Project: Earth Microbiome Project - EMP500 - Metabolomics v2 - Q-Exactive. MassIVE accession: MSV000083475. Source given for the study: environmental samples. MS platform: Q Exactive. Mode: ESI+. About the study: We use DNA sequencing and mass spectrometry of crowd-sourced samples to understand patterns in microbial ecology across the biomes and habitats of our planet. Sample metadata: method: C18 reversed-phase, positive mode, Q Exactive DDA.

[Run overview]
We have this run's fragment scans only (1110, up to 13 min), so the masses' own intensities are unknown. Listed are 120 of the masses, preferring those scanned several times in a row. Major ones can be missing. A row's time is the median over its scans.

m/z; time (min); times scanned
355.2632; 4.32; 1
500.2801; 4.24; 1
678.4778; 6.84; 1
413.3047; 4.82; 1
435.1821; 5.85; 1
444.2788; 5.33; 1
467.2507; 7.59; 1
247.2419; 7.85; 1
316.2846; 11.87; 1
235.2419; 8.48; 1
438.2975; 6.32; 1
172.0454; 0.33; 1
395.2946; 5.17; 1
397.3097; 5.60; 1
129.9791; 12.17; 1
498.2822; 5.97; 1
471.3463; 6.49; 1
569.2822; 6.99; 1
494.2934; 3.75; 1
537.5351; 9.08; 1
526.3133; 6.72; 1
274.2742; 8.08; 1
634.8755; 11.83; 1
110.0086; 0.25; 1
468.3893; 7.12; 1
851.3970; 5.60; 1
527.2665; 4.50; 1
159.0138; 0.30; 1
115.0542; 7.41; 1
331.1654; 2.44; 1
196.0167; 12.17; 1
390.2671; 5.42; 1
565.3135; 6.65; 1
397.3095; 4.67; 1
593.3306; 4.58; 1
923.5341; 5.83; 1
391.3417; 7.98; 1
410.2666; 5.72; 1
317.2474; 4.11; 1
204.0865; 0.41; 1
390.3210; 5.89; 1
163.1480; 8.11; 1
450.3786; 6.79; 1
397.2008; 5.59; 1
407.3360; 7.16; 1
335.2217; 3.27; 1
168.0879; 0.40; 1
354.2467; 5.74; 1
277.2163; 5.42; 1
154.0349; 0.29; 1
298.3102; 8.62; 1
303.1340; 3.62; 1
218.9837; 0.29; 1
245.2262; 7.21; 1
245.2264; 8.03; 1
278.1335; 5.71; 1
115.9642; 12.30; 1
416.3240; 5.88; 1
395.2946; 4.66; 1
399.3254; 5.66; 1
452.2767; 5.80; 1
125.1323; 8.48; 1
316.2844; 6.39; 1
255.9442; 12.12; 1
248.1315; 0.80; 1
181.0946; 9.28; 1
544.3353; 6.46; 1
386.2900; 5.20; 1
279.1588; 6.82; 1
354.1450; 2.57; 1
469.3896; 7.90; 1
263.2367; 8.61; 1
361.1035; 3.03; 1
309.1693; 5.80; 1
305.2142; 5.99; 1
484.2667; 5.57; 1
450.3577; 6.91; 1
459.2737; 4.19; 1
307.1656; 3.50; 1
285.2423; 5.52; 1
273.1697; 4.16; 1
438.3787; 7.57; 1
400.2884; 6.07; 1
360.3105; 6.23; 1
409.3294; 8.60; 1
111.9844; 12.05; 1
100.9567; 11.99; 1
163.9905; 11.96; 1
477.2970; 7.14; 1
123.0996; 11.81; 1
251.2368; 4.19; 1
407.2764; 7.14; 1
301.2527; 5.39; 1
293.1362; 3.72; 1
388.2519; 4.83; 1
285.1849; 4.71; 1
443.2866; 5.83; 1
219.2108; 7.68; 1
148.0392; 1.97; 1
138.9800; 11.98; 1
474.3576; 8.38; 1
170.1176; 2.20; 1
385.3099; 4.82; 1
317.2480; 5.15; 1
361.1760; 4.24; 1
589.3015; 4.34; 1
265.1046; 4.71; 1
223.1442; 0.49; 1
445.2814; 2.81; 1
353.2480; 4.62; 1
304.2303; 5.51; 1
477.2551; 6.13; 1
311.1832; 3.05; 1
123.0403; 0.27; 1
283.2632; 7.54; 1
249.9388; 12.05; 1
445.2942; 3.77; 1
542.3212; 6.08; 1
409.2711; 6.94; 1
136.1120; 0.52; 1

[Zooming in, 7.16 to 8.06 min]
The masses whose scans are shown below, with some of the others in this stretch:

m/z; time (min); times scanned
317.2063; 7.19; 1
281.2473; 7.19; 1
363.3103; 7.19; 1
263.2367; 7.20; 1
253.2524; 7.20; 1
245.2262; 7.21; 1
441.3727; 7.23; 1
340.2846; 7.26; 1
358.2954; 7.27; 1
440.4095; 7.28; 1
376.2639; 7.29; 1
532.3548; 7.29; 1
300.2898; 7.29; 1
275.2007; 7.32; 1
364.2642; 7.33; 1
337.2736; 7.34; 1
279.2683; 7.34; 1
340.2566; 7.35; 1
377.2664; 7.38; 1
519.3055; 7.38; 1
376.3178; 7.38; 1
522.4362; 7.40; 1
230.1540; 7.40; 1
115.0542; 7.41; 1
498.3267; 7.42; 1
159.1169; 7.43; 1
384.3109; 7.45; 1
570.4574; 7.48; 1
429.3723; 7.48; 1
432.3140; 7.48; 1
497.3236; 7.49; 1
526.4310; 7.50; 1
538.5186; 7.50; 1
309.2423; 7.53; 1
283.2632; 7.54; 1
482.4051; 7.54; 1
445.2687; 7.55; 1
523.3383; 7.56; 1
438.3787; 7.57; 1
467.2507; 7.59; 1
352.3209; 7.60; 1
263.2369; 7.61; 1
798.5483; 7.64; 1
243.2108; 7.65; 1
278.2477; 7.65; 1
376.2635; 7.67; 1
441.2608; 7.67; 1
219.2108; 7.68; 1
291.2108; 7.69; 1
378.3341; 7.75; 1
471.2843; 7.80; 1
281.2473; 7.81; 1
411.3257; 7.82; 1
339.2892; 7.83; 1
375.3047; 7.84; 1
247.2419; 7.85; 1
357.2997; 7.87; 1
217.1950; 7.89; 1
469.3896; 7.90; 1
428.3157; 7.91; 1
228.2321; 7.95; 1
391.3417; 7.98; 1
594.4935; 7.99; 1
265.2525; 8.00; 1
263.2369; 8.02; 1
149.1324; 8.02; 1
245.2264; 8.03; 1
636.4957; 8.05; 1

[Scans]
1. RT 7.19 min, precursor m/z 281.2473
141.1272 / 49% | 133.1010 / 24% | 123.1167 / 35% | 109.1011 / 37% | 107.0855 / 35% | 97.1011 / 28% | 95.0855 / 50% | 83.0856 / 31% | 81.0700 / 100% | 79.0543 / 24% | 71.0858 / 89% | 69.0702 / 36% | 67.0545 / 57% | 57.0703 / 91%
Ion formula C18H33O2+; adduct and structure open.
Peak assignments: 141.1272 C9H17O+ loss of C9H16O; 133.1010 C10H13+; 123.1167 C9H15+ loss of C9H18O2; 109.1011 C8H13+ loss of C10H20O2; 107.0855 C8H11+ loss of C10H22O2; 97.1011 C7H13+ loss of C11H20O2; 95.0855 C7H11+ loss of C11H22O2; 83.0856 C6H11+ loss of C12H22O2; 81.0700 C6H9+; 79.0543 C6H7+; 71.0858 C5H11+; 69.0702 C5H9+; 67.0545 C5H7+; 57.0703 C4H9+

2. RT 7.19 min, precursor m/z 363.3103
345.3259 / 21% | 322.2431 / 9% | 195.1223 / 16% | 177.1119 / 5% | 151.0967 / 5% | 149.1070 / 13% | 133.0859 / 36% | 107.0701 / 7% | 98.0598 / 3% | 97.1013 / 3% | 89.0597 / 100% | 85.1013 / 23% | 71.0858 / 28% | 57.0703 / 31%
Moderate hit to 3,6,9,12-Tetraoxatetracosan-1-ol, CCCCCCCCCCCCOCCOCCOCCOCCO; C20H42O5 as [M+H]+. The formula is firmer than the structure. Chain, branch and double-bond positions are not determined.
Peak assignments: 195.1223 C8H19O5+ loss of C12H24; 151.0967 C6H15O4+; 107.0701 C4H11O3+; 97.1013 C7H13+; 85.1013 C6H13+; 71.0858 C5H11+; 57.0703 C4H9+

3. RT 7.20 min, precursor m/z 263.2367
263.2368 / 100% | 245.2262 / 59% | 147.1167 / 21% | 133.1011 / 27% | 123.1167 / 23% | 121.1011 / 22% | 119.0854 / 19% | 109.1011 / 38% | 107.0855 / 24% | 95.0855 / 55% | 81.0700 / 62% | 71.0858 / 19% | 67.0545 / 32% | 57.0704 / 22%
Ion formula C18H31O+; adduct and structure open. Class: Fatty Acyls.
Peak assignments: 263.2368 C18H31O+ (precursor); 245.2262 C18H29+ loss of H2O; 147.1167 C11H15+ loss of C7H16O; 133.1011 C10H13+ loss of C8H18O; 123.1167 C9H15+ loss of C9H16O; 121.1011 C9H13+ loss of C9H18O; 119.0854 C9H11+ loss of C9H20O; 109.1011 C8H13+ loss of C10H18O; 107.0855 C8H11+ loss of C10H20O; 95.0855 C7H11+ loss of C11H20O; 81.0700 C6H9+ loss of C12H22O; 71.0858 C5H11+ loss of C13H20O; 67.0545 C5H7+ loss of C13H24O; 57.0704 C4H9+

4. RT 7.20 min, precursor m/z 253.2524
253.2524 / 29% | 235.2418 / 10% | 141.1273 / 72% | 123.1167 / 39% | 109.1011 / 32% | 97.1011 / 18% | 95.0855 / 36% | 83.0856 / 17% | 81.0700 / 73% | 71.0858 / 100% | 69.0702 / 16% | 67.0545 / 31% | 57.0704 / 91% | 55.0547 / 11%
Ion formula C17H33O+; adduct and structure open. Class: Fatty Acyls.
Peak assignments: 253.2524 C17H33O+ (precursor); 235.2418 C17H31+ loss of H2O; 141.1273 C9H17O+ loss of C8H16; 123.1167 C9H15+ loss of C8H18O; 109.1011 C8H13+ loss of C9H20O; 97.1011 C7H13+ loss of C10H20O; 95.0855 C7H11+ loss of C10H22O; 83.0856 C6H11+ loss of C11H22O; 81.0700 C6H9+ loss of C11H24O; 71.0858 C5H11+ loss of C12H22O; 69.0702 C5H9+ loss of C12H24O; 67.0545 C5H7+ loss of C12H26O; 57.0704 C4H9+ loss of C13H24O; 55.0547 C4H7+ loss of C13H26O

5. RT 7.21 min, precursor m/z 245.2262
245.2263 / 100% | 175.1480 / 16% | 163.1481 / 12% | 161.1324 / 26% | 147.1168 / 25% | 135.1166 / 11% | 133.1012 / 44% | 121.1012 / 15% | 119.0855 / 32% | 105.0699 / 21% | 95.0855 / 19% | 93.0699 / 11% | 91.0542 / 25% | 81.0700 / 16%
Ion formula C18H29+; adduct and structure open.
Peak assignments: 245.2263 C18H29+ (precursor); 175.1480 C13H19+ loss of C5H10; 163.1481 C12H19+ loss of C6H10; 161.1324 C12H17+ loss of C6H12; 147.1168 C11H15+ loss of C7H14; 135.1166 C10H15+ loss of C8H14; 133.1012 C10H13+ loss of C8H16; 121.1012 C9H13+ loss of C9H16; 119.0855 C9H11+ loss of C9H18; 105.0699 C8H9+ loss of C10H20; 95.0855 C7H11+ loss of C11H18; 93.0699 C7H9+ loss of C11H20; 91.0542 C7H7+ loss of C11H22; 81.0700 C6H9+ loss of C12H20

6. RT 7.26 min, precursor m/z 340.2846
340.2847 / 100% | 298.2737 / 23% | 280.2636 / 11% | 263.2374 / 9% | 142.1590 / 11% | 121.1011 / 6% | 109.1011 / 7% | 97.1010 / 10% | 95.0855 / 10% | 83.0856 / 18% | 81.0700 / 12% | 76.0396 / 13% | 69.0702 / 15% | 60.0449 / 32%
Ion C20H38NO3+, likely [M+H]+ of C20H37NO3; structure open. Class: Fatty Acyls.
Peak assignments: 340.2847 C20H38NO3+ (precursor); 298.2737 C18H36NO2+ loss of C2H2O; 280.2636 C18H34NO+ loss of C2H4O2; 263.2374 C18H31O+ loss of C2H7NO2; 142.1590 C9H20N+ loss of C11H18O3; 121.1011 C9H13+; 109.1011 C8H13+; 97.1010 C7H13+; 95.0855 C7H11+; 83.0856 C6H11+; 81.0700 C6H9+; 76.0396 C2H6NO2+; 69.0702 C5H9+; 60.0449 C2H6NO+

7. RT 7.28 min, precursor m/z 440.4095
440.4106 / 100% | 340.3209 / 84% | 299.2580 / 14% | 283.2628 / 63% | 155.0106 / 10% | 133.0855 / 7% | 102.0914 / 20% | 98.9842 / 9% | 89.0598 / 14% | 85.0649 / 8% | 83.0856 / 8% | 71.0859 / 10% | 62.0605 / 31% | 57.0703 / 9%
Ion C27H54NO3+, likely [M+H]+ of C27H53NO3; structure open.
Candidates for C27H53NO3 [M+H]+, with the chance of each: 0.20 CCCCCCCCCCCCCCCC(=O)OCCN1C(C)(C)CC(O)CC1(C)C (in silico); 0.80 none of these
Peak assignments: 440.4106 C27H54NO3+ (precursor); 340.3209 C21H42NO2+ loss of C6H12O; 299.2580 C18H35O3+ loss of C9H19N; 283.2628 C18H35O2+ loss of C9H19NO; 102.0914 C5H12NO+; 85.0649 C5H9O+; 83.0856 C6H11+; 71.0859 C5H11+; 62.0605 C2H8NO+; 57.0703 C4H9+

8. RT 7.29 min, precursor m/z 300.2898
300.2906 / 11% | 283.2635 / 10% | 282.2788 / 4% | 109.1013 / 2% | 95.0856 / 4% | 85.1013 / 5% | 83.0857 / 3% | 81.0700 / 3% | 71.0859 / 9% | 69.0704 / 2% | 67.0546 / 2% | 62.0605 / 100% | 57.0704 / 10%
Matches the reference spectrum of Palmitoylethanolamide. Formula C18H37NO2, ion [M+H]+, structure CCCCCCCCCCCCCCCC(=O)NCCO. The spectrum does not place double bonds or branches.
Peak assignments: 300.2906 C18H38NO2+ (precursor); 283.2635 C18H35O2+ loss of NH3; 282.2788 C18H36NO+ loss of H2O; 109.1013 C8H13+; 95.0856 C7H11+; 85.1013 C6H13+; 83.0857 C6H11+; 81.0700 C6H9+; 71.0859 C5H11+; 69.0704 C5H9+; 67.0546 C5H7+; 62.0605 C2H8NO+; 57.0704 C4H9+

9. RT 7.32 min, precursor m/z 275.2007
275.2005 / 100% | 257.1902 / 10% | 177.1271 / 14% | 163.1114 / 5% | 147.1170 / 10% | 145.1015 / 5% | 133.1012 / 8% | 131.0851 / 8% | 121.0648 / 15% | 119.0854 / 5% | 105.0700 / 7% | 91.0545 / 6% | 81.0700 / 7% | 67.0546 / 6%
Ion formula C18H27O2+; adduct and structure open. Class: Fatty Acyls.
Peak assignments: 275.2005 C18H27O2+ (precursor); 257.1902 C18H25O+ loss of H2O; 177.1271 C12H17O+ loss of C6H10O; 163.1114 C11H15O+ loss of C7H12O; 147.1170 C11H15+ loss of C7H12O2; 145.1015 C11H13+ loss of C7H14O2; 133.1012 C10H13+ loss of C8H14O2; 131.0851 C10H11+ loss of C8H16O2; 121.0648 C8H9O+ loss of C10H18O; 119.0854 C9H11+ loss of C9H16O2; 105.0700 C8H9+ loss of C10H18O2; 91.0545 C7H7+ loss of C11H20O2; 81.0700 C6H9+ loss of C12H18O2; 67.0546 C5H7+

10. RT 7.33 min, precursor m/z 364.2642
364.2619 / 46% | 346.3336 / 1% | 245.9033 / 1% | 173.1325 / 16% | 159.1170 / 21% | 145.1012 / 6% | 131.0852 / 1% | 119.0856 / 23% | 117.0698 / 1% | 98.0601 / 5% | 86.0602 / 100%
Ion formula C25H34NO+; adduct and structure open.
Peak assignments: 364.2619 C25H34NO+ (precursor); 173.1325 C13H17+ loss of C12H17NO; 159.1170 C12H15+; 145.1012 C11H13+; 119.0856 C9H11+; 98.0601 C5H8NO+; 86.0602 C4H8NO+

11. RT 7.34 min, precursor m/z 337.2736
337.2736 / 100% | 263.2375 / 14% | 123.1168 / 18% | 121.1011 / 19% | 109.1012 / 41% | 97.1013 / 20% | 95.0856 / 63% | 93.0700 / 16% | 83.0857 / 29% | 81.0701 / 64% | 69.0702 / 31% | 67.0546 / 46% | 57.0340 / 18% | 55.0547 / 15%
Ion formula C21H37O3+; adduct and structure open.
Peak assignments: 337.2736 C21H37O3+ (precursor); 263.2375 C18H31O+ loss of C3H6O2; 123.1168 C9H15+; 121.1011 C9H13+; 109.1012 C8H13+; 97.1013 C7H13+; 95.0856 C7H11+; 93.0700 C7H9+; 83.0857 C6H11+; 81.0701 C6H9+; 69.0702 C5H9+; 67.0546 C5H7+; 57.0340 C3H5O+; 55.0547 C4H7+

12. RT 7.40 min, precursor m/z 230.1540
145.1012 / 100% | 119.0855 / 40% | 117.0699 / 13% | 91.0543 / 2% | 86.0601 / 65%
Ion formula C15H20NO+; adduct and structure open.
Peak assignments: 145.1012 C11H13+ loss of C4H7NO; 119.0855 C9H11+ loss of C6H9NO; 117.0699 C9H9+ loss of C6H11NO; 86.0601 C4H8NO+ loss of C11H12

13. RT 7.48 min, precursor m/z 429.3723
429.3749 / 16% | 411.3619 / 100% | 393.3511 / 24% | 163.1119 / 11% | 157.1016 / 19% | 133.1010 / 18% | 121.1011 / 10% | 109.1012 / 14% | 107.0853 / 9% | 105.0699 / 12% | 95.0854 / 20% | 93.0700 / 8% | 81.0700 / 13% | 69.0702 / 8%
Ion C29H49O2+, likely [M+H]+ of C29H48O2; structure open. Class: Steroids and steroid derivatives.
Candidates for C29H48O2 [M+H]+, with the chance of each: 0.08 6alpha-hydroxystigmast-4-en-3-one, CCC(CCC(C)C1CCC2C3CC(O)C4=CC(=O)CCC4(C)C3CCC12C)C(C)C; 0.08 CCC(CCC(C)C1CCC2C3C(=O)C=C4CC(O)CCC4(C)C3CCC12C)C(C)C; 0.84 none of these
Peak assignments: 429.3749 C29H49O2+ (precursor); 411.3619 C29H47O+ loss of H2O; 393.3511 C29H45+ loss of 2 H2O; 163.1119 C11H15O+; 157.1016 C12H13+; 133.1010 C10H13+; 121.1011 C9H13+; 109.1012 C8H13+; 107.0853 C8H11+; 105.0699 C8H9+; 95.0854 C7H11+; 93.0700 C7H9+; 81.0700 C6H9+; 69.0702 C5H9+

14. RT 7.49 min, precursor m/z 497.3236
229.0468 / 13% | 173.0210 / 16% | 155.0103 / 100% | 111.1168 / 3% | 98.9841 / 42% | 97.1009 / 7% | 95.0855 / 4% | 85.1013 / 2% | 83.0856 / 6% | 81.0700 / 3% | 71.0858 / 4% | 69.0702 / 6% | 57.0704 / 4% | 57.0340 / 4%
Lipid LPG O-18:1 (C24H49O8P, [M+H]+); chains and positions are not fixed.
Peak assignments: 229.0468 C6H14O7P+; 173.0210 C3H10O6P+; 155.0103 C3H8O5P+; 98.9841 H4O4P+; 97.1009 C7H13+; 95.0855 C7H11+; 83.0856 C6H11+; 69.0702 C5H9+; 57.0704 C4H9+

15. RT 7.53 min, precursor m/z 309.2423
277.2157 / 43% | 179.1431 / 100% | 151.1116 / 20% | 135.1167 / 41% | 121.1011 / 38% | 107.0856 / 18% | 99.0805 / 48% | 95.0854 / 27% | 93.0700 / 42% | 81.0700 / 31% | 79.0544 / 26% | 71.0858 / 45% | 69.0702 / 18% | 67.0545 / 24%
Ion formula C19H33O3+; adduct and structure open. Class: Fatty Acyls.
Peak assignments: 277.2157 C18H29O2+ loss of CH4O; 179.1431 C12H19O+ loss of C7H14O2; 151.1116 C10H15O+ loss of C9H18O2; 135.1167 C10H15+ loss of C9H18O3; 121.1011 C9H13+ loss of C10H20O3; 107.0856 C8H11+; 99.0805 C6H11O+; 95.0854 C7H11+; 93.0700 C7H9+; 81.0700 C6H9+; 79.0544 C6H7+; 71.0858 C5H11+; 69.0702 C5H9+; 67.0545 C5H7+

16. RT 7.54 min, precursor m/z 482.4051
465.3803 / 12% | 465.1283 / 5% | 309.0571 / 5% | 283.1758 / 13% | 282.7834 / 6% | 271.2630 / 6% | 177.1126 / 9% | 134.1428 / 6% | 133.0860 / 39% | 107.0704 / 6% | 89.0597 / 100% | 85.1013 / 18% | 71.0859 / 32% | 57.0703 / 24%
Ion C25H56NO7+, likely [M+NH4]+ of C25H52O7; structure open. Class: Organooxygen compounds.
Peak assignments: 283.1758 C12H27O7+ loss of C13H29N; 107.0704 C4H11O3+; 85.1013 C6H13+; 71.0859 C5H11+; 57.0703 C4H9+

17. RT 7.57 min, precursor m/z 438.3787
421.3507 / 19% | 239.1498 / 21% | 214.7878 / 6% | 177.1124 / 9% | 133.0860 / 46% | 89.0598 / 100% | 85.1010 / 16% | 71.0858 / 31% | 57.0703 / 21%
Ion C23H52NO6+, likely [M+NH4]+ of C23H48O6; structure open. Class: Organooxygen compounds.
Peak assignments: 239.1498 C10H23O6+ loss of C13H29N; 85.1010 C6H13+; 71.0858 C5H11+; 57.0703 C4H9+

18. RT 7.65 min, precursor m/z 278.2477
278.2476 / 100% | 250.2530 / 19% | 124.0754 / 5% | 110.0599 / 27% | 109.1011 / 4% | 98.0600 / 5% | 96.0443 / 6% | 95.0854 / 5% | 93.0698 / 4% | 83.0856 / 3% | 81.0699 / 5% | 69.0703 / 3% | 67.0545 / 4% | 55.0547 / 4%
Ion formula C18H32NO+; adduct and structure open.
Candidates for C18H31NO [M+H]+, with the chance of each: 0.22 5-tridecyl-1H-pyrrole-2-carbaldehyde, CCCCCCCCCCCCCc1ccc(C=O)[nH]1; 0.78 none of these
Peak assignments: 278.2476 C18H32NO+ (precursor); 250.2530 C17H32N+ loss of CO; 124.0754 C7H10NO+ loss of C11H22; 110.0599 C6H8NO+ loss of C12H24; 109.1011 C8H13+ loss of C10H19NO; 98.0600 C5H8NO+ loss of C13H24; 96.0443 C5H6NO+ loss of C13H26; 95.0854 C7H11+ loss of C11H21NO; 93.0698 C7H9+ loss of C11H23NO; 83.0856 C6H11+ loss of C12H21NO; 81.0699 C6H9+ loss of C12H23NO; 69.0703 C5H9+; 67.0545 C5H7+; 55.0547 C4H7+

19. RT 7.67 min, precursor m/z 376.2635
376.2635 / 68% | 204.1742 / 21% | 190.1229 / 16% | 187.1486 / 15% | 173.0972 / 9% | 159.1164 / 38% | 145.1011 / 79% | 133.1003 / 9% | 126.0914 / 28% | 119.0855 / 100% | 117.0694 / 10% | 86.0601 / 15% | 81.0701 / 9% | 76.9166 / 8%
Ion formula C26H34NO+; adduct and structure open.
Peak assignments: 376.2635 C26H34NO+ (precursor); 204.1742 C14H22N+ loss of C12H12O; 190.1229 C12H16NO+ loss of C14H18; 187.1486 C14H19+ loss of C12H15NO; 159.1164 C12H15+; 145.1011 C11H13+; 133.1003 C10H13+; 126.0914 C7H12NO+; 119.0855 C9H11+; 117.0694 C9H9+; 86.0601 C4H8NO+; 81.0701 C6H9+

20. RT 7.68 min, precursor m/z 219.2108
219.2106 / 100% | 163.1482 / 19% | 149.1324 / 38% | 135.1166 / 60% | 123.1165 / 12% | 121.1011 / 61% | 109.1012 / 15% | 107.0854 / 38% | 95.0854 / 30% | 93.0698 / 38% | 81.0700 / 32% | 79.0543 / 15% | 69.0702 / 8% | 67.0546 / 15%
Ion formula C16H27+; adduct and structure open.
Peak assignments: 219.2106 C16H27+ (precursor); 163.1482 C12H19+ loss of C4H8; 149.1324 C11H17+ loss of C5H10; 135.1166 C10H15+ loss of C6H12; 123.1165 C9H15+ loss of C7H12; 121.1011 C9H13+ loss of C7H14; 109.1012 C8H13+ loss of C8H14; 107.0854 C8H11+ loss of C8H16; 95.0854 C7H11+ loss of C9H16; 93.0698 C7H9+ loss of C9H18; 81.0700 C6H9+ loss of C10H18; 79.0543 C6H7+ loss of C10H20; 69.0702 C5H9+ loss of C11H18; 67.0546 C5H7+ loss of C11H20

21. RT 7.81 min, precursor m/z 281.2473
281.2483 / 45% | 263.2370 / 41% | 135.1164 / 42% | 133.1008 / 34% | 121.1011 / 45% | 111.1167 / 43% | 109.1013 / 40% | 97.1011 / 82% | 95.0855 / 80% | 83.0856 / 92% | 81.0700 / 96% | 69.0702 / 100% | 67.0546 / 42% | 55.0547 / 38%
Ion formula C18H33O2+; adduct and structure open. Class: Fatty Acyls.
Peak assignments: 281.2483 C18H33O2+ (precursor); 263.2370 C18H31O+ loss of H2O; 135.1164 C10H15+ loss of C8H18O2; 133.1008 C10H13+; 121.1011 C9H13+ loss of C9H20O2; 111.1167 C8H15+ loss of C10H18O2; 109.1013 C8H13+ loss of C10H20O2; 97.1011 C7H13+ loss of C11H20O2; 95.0855 C7H11+ loss of C11H22O2; 83.0856 C6H11+ loss of C12H22O2; 81.0700 C6H9+; 69.0702 C5H9+; 67.0546 C5H7+; 55.0547 C4H7+

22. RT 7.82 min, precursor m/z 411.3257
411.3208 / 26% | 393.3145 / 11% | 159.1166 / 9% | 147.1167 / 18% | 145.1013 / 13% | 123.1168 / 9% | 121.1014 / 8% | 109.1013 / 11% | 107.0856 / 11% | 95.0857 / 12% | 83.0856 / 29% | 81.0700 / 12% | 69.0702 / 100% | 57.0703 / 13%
Ion formula C28H43O2+; adduct and structure open. Class: Steroids and steroid derivatives.
Peak assignments: 411.3208 C28H43O2+ (precursor); 393.3145 C28H41O+ loss of H2O; 159.1166 C12H15+; 147.1167 C11H15+; 145.1013 C11H13+; 123.1168 C9H15+; 121.1014 C9H13+; 109.1013 C8H13+; 107.0856 C8H11+; 95.0857 C7H11+; 83.0856 C6H11+; 81.0700 C6H9+; 69.0702 C5H9+; 57.0703 C4H9+

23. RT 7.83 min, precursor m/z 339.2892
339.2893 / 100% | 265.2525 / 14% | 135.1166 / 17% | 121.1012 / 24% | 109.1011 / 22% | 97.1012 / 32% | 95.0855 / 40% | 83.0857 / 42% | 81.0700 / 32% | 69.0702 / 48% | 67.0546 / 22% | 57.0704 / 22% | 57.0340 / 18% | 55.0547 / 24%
Ion formula C21H39O3+; adduct and structure open. Class: Glycerolipids.
Peak assignments: 339.2893 C21H39O3+ (precursor); 265.2525 C18H33O+ loss of C3H6O2; 135.1166 C10H15+; 121.1012 C9H13+; 109.1011 C8H13+; 97.1012 C7H13+; 95.0855 C7H11+; 83.0857 C6H11+; 81.0700 C6H9+; 69.0702 C5H9+; 67.0546 C5H7+; 57.0704 C4H9+; 57.0340 C3H5O+; 55.0547 C4H7+

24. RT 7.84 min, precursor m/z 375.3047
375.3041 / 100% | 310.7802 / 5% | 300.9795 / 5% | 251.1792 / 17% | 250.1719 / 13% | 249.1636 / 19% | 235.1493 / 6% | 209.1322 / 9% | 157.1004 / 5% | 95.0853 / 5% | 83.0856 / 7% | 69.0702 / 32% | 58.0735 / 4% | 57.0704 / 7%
Ion formula C28H39+; adduct and structure open.
Peak assignments: 375.3041 C28H39+ (precursor); 251.1792 C19H23+ loss of C9H16; 250.1719 C19H22+•; 249.1636 C19H21+ loss of C9H18; 209.1322 C16H17+ loss of C12H22; 157.1004 C12H13+; 95.0853 C7H11+; 83.0856 C6H11+; 69.0702 C5H9+; 57.0704 C4H9+

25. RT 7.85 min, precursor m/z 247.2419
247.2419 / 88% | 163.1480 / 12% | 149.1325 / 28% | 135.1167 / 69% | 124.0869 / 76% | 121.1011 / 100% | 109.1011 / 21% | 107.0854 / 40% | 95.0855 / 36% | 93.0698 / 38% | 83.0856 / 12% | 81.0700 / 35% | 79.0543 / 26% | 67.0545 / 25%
Ion formula C18H31+; adduct and structure open.
Peak assignments: 247.2419 C18H31+ (precursor); 163.1480 C12H19+ loss of C6H12; 149.1325 C11H17+ loss of C7H14; 135.1167 C10H15+ loss of C8H16; 121.1011 C9H13+ loss of C9H18; 109.1011 C8H13+ loss of C10H18; 107.0854 C8H11+ loss of C10H20; 95.0855 C7H11+ loss of C11H20; 93.0698 C7H9+ loss of C11H22; 83.0856 C6H11+ loss of C12H20; 81.0700 C6H9+ loss of C12H22; 79.0543 C6H7+ loss of C12H24; 67.0545 C5H7+ loss of C13H24

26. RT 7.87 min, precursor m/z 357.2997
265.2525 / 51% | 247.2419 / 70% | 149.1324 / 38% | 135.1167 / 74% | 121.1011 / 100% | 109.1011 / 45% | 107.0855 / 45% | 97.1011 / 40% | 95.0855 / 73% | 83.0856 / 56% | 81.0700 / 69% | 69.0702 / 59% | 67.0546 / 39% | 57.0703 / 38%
Lipid MG 18:1 (C21H40O4, [M+H]+); chains and positions are not fixed.
Peak assignments: 265.2525 C18H33O+ loss of C3H8O3; 247.2419 C18H31+; 149.1324 C11H17+; 135.1167 C10H15+; 121.1011 C9H13+; 109.1011 C8H13+; 107.0855 C8H11+; 97.1011 C7H13+; 95.0855 C7H11+; 83.0856 C6H11+; 81.0700 C6H9+; 69.0702 C5H9+; 67.0546 C5H7+; 57.0703 C4H9+

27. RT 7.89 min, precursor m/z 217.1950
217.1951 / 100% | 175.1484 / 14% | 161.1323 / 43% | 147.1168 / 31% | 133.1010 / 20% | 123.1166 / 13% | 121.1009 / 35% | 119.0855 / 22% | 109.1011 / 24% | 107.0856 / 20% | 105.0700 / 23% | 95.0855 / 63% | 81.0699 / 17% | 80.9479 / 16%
Ion formula C16H25+; adduct and structure open.
Peak assignments: 217.1951 C16H25+ (precursor); 175.1484 C13H19+ loss of C3H6; 161.1323 C12H17+ loss of C4H8; 147.1168 C11H15+ loss of C5H10; 133.1010 C10H13+ loss of C6H12; 123.1166 C9H15+ loss of C7H10; 121.1009 C9H13+ loss of C7H12; 119.0855 C9H11+ loss of C7H14; 109.1011 C8H13+ loss of C8H12; 107.0856 C8H11+ loss of C8H14; 105.0700 C8H9+ loss of C8H16; 95.0855 C7H11+ loss of C9H14; 81.0699 C6H9+ loss of C10H16

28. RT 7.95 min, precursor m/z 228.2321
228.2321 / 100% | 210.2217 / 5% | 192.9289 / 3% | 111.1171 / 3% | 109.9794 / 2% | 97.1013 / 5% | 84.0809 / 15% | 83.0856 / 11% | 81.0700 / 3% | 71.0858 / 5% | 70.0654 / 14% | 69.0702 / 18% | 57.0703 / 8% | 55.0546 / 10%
Ion C14H30NO+, likely [M+H]+ of C14H29NO; structure open.
Peak assignments: 228.2321 C14H30NO+ (precursor); 210.2217 C14H28N+ loss of H2O; 111.1171 C8H15+ loss of C6H15NO; 97.1013 C7H13+ loss of C7H17NO; 84.0809 C5H10N+ loss of C9H20O; 83.0856 C6H11+ loss of C8H19NO; 81.0700 C6H9+; 71.0858 C5H11+ loss of C9H19NO; 70.0654 C4H8N+ loss of C10H22O; 69.0702 C5H9+ loss of C9H21NO; 57.0703 C4H9+ loss of C10H21NO; 55.0546 C4H7+ loss of C10H23NO

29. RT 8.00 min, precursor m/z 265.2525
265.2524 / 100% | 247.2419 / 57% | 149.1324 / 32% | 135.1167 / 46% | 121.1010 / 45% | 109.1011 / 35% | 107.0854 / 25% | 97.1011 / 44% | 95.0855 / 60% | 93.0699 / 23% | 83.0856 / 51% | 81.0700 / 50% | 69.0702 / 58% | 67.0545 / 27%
[M+H-H2O]+ of FA 18:1, C18H34O2; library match, given at the level the spectrum supports. The chain is known only by its carbons and double bonds.
Peak assignments: 265.2524 C18H33O+ (precursor); 247.2419 C18H31+ loss of H2O; 149.1324 C11H17+ loss of C7H16O; 135.1167 C10H15+ loss of C8H18O; 121.1010 C9H13+ loss of C9H20O; 109.1011 C8H13+ loss of C10H20O; 107.0854 C8H11+ loss of C10H22O; 97.1011 C7H13+ loss of C11H20O; 95.0855 C7H11+ loss of C11H22O; 93.0699 C7H9+ loss of C11H24O; 83.0856 C6H11+ loss of C12H22O; 81.0700 C6H9+ loss of C12H24O; 69.0702 C5H9+ loss of C13H24O; 67.0545 C5H7+ loss of C13H26O

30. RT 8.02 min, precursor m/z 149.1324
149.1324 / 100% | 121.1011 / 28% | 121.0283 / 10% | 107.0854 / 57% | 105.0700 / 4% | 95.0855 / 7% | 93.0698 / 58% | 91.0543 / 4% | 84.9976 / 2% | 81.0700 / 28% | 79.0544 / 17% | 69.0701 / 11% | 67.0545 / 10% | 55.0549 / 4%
Ion formula C11H17+; adduct and structure open.
Peak assignments: 149.1324 C11H17+ (precursor); 121.1011 C9H13+ loss of C2H4; 107.0854 C8H11+ loss of C3H6; 105.0700 C8H9+ loss of C3H8; 95.0855 C7H11+ loss of C4H6; 93.0698 C7H9+ loss of C4H8; 91.0543 C7H7+ loss of C4H10; 81.0700 C6H9+ loss of C5H8; 79.0544 C6H7+ loss of C5H10; 69.0701 C5H9+ loss of C6H8; 67.0545 C5H7+ loss of C6H10; 55.0549 C4H7+ loss of C7H10

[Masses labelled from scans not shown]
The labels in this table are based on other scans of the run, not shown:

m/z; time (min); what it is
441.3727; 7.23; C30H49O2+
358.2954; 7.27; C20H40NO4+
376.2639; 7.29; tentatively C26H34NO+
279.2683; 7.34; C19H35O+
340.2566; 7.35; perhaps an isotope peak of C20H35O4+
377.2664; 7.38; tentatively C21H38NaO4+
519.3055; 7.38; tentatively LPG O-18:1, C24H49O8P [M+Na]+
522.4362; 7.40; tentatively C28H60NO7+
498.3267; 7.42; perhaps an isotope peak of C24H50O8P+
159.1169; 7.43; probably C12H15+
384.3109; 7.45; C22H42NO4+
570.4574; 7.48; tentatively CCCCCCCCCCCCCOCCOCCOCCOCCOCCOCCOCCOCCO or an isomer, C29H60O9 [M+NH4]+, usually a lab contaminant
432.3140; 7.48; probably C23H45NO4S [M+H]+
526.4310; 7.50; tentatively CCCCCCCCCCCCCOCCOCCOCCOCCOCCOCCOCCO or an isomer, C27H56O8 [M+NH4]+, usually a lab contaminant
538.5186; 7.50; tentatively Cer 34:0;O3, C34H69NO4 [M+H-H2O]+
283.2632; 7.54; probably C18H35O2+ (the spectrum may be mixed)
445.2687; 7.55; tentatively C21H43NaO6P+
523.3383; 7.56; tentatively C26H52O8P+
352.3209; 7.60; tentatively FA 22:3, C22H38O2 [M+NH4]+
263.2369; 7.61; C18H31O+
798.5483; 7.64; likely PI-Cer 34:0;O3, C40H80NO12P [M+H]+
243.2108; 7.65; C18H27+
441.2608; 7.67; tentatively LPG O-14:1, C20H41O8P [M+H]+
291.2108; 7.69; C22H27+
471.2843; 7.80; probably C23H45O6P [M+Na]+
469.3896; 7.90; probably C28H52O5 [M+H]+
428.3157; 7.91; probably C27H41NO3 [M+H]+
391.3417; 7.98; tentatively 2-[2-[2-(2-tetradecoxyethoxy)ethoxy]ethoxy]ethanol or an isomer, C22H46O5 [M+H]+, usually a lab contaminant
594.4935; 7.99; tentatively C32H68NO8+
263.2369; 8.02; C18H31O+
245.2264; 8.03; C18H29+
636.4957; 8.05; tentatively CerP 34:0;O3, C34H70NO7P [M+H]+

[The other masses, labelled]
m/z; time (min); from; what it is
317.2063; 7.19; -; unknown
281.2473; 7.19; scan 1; C18H33O2+
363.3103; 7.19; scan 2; tentatively 3,6,9,12-Tetraoxatetracosan-1-ol or an isomer, C20H42O5 [M+H]+, usually a lab contaminant
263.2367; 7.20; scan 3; C18H31O+
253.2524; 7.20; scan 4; C17H33O+
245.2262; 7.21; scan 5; C18H29+
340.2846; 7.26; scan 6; probably C20H37NO3 [M+H]+
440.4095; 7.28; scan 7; probably C27H53NO3 [M+H]+
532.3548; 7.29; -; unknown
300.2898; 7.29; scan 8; putatively Palmitoylethanolamide or an isomer, C18H37NO2 [M+H]+
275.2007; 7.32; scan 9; C18H27O2+
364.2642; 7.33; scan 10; C25H34NO+
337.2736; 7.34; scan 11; C21H37O3+
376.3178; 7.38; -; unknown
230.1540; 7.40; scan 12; C15H20NO+
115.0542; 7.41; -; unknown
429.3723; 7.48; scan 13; probably C29H48O2 [M+H]+
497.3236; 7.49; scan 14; LPG O-18:1, C24H49O8P [M+H]+
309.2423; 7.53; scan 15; C19H33O3+
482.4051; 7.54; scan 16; probably C25H52O7 [M+NH4]+
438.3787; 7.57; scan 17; probably C23H48O6 [M+NH4]+
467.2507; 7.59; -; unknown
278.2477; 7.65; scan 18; C18H32NO+
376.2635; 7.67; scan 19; C26H34NO+
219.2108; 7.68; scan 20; C16H27+
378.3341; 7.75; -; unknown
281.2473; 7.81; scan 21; C18H33O2+
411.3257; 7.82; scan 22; C28H43O2+
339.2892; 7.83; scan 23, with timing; probably [M+H-H2O]+ of the molecule that gives 357.2997 (MG 18:1)
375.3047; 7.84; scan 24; C28H39+
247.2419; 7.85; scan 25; C18H31+
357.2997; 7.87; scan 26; MG 18:1, C21H40O4 [M+H]+
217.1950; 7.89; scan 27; C16H25+
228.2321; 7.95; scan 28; probably C14H29NO [M+H]+
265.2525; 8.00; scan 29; putatively FA 18:1, C18H34O2 [M+H-H2O]+
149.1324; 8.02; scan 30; C11H17+

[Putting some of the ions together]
- At 7.87 min, 2 masses probably come from one molecule, MG 18:1 (C21H40O4): 357.2997 [M+H]+ and 339.2892 [M+H-H2O]+.